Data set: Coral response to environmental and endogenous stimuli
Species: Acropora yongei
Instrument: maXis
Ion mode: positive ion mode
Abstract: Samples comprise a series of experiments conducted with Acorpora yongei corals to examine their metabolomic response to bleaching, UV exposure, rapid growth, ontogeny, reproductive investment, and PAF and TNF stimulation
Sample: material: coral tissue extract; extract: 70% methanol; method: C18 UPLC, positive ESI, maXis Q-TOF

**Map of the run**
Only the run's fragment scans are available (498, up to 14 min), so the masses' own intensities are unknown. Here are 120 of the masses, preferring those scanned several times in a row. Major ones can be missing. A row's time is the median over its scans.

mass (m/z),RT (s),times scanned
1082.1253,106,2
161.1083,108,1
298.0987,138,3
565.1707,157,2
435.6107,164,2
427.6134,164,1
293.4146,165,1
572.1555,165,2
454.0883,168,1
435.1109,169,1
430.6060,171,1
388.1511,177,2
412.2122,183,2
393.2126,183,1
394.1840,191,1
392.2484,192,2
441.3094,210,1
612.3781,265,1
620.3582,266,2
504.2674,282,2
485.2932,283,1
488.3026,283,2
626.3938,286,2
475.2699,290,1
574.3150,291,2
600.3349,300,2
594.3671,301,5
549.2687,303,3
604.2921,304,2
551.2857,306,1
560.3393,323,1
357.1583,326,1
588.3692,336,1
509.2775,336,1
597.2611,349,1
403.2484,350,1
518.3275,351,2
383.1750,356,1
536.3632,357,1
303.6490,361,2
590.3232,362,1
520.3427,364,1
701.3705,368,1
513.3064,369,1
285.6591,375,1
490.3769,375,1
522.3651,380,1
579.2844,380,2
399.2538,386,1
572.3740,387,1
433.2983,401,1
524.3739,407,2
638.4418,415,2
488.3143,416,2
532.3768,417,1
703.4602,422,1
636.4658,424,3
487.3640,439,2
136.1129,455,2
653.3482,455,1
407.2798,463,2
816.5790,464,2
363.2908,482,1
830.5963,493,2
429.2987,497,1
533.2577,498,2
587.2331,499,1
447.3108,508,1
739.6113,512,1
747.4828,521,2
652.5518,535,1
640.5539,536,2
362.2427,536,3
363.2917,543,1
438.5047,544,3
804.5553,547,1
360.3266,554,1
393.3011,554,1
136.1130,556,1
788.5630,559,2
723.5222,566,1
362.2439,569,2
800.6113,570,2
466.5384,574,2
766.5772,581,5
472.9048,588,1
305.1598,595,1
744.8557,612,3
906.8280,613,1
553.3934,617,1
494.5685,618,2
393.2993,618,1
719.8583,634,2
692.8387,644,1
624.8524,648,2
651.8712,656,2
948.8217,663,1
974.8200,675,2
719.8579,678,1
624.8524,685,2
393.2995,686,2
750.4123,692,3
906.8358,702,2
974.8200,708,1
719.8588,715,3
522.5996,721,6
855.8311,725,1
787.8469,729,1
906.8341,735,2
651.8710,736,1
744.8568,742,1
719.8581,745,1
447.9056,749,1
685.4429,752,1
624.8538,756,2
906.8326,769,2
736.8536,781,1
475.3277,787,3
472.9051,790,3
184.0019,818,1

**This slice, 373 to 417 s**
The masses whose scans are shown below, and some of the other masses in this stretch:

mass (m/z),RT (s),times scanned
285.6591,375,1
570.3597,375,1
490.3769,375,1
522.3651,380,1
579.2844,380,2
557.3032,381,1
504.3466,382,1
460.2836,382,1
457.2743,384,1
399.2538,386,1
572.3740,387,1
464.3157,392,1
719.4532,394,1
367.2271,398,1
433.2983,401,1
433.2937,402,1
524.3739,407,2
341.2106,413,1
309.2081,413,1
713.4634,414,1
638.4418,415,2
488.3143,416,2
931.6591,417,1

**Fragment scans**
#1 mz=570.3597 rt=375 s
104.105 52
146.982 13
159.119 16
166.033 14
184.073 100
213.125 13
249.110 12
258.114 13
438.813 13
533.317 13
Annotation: Probably LPC 22:5, C30H52NO7P, as [M+H]+.

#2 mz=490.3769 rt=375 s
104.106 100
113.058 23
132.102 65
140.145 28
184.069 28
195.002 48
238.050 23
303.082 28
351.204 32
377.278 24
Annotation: Ion formula probably C26H52NO7+. A better scan would help confirm this.

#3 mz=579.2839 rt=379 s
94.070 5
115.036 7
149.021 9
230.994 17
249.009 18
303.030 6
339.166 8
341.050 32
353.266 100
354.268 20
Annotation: Tentatively the lipid SQMG 16:0 (C25H48O11S, [M+Na]+). Confidence 0.59.
Assigned peaks:
- 115.036: C3H8NaO3+
- 249.009: C8H9O7S+
- 339.166: C14H27O9+

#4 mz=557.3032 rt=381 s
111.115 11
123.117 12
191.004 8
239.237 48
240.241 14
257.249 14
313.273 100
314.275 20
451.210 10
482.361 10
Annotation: Elutes with scan 3, and together they fit one molecule, C25H48O11S, as [M+Na]+ there and [M+H]+ here. Tentatively the lipid SQMG 16:0 (C25H48O11S, [M+H]+). Confidence 0.61.
Assigned peaks:
- 111.115: C8H15+
- 123.117: C9H15+
- 239.237: C16H31O+
- 257.249: C16H33O2+
- 313.273: C19H37O3+

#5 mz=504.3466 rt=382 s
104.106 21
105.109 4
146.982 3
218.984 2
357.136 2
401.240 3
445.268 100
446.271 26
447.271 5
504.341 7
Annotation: Ion formula probably C24H52NNaO6P+. Confidence 0.59. Class: Glycerophospholipids.
Assigned peaks:
- 104.106: C5H14NO+
- 445.268: C21H43NaO6P+
- 504.341: precursor

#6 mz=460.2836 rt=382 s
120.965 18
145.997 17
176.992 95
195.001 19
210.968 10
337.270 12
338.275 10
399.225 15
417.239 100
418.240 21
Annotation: Tentatively the lipid LPE O-16:1 (C21H44NO6P, [M+Na]+). Confidence 0.59.
Assigned peaks:
- 145.997: C2H6NNaO3P+
- 176.992: C3H7NaO5P+
- 337.270: C19H38NaO3+
- 399.225: C19H37NaO5P+
- 417.239: C19H39NaO6P+

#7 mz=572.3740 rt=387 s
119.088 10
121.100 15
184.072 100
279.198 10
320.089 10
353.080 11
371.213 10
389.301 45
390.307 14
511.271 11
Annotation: Ion formula probably C30H55NO7P+. A better scan would help confirm this. Confidence 0.77.
Assigned peaks:
- 121.100: C9H13+
- 184.072: C5H15NO4P+
- 320.089: C12H19NO7P+

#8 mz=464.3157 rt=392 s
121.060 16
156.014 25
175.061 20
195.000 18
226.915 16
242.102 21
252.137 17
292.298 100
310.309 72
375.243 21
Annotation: Composition C23H47NO6P+; not identified further. A better scan would help confirm this.

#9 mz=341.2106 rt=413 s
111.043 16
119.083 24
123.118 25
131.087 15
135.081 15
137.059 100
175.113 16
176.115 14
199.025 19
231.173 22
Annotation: Ion formula probably C22H29O3+. Some main peaks are unassigned, so the spectrum may be mixed.

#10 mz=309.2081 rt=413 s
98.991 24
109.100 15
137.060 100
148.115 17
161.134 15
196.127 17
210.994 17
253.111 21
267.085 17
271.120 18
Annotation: Ion formula probably C18H29O4+. A better scan would help confirm this. Some main peaks are unassigned, so the spectrum may be mixed.

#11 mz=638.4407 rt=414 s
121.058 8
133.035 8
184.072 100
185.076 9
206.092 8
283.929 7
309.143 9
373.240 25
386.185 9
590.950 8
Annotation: Tentatively the lipid PS O-26:0 (C32H64NO9P, [M+H]+). Confidence 0.58.
Assigned peaks:
- 184.072: C5H15NO4P+
- 206.092: C8H17NO3P+

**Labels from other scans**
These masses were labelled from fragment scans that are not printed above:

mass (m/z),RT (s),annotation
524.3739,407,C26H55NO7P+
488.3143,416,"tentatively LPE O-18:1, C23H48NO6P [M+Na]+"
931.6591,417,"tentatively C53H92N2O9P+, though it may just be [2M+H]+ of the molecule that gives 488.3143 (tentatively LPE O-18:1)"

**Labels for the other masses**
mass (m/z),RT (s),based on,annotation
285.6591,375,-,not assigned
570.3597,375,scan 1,"likely LPC 22:5, C30H52NO7P [M+H]+"
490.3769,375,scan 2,tentatively C26H52NO7+
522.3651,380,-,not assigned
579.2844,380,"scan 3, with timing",probably [M+Na]+ of the molecule that gives 557.3032 (tentatively SQMG 16:0)
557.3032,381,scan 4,"tentatively SQMG 16:0, C25H48O11S [M+H]+"
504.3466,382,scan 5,tentatively C24H52NNaO6P+
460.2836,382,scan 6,"tentatively LPE O-16:1, C21H44NO6P [M+Na]+"
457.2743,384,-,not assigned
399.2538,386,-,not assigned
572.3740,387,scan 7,tentatively C30H55NO7P+
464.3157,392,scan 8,probably C23H47NO6P+
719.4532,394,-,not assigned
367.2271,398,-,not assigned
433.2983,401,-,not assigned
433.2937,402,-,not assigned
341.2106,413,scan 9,tentatively C22H29O3+ (the spectrum may be mixed)
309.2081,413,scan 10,tentatively C18H29O4+ (the spectrum may be mixed)
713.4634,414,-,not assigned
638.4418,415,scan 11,"tentatively PS O-26:0, C32H64NO9P [M+H]+"

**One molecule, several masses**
- At 381 s, 2 masses probably come from one molecule, tentatively SQMG 16:0 (C25H48O11S): 557.3032 [M+H]+ and 579.2844 [M+Na]+.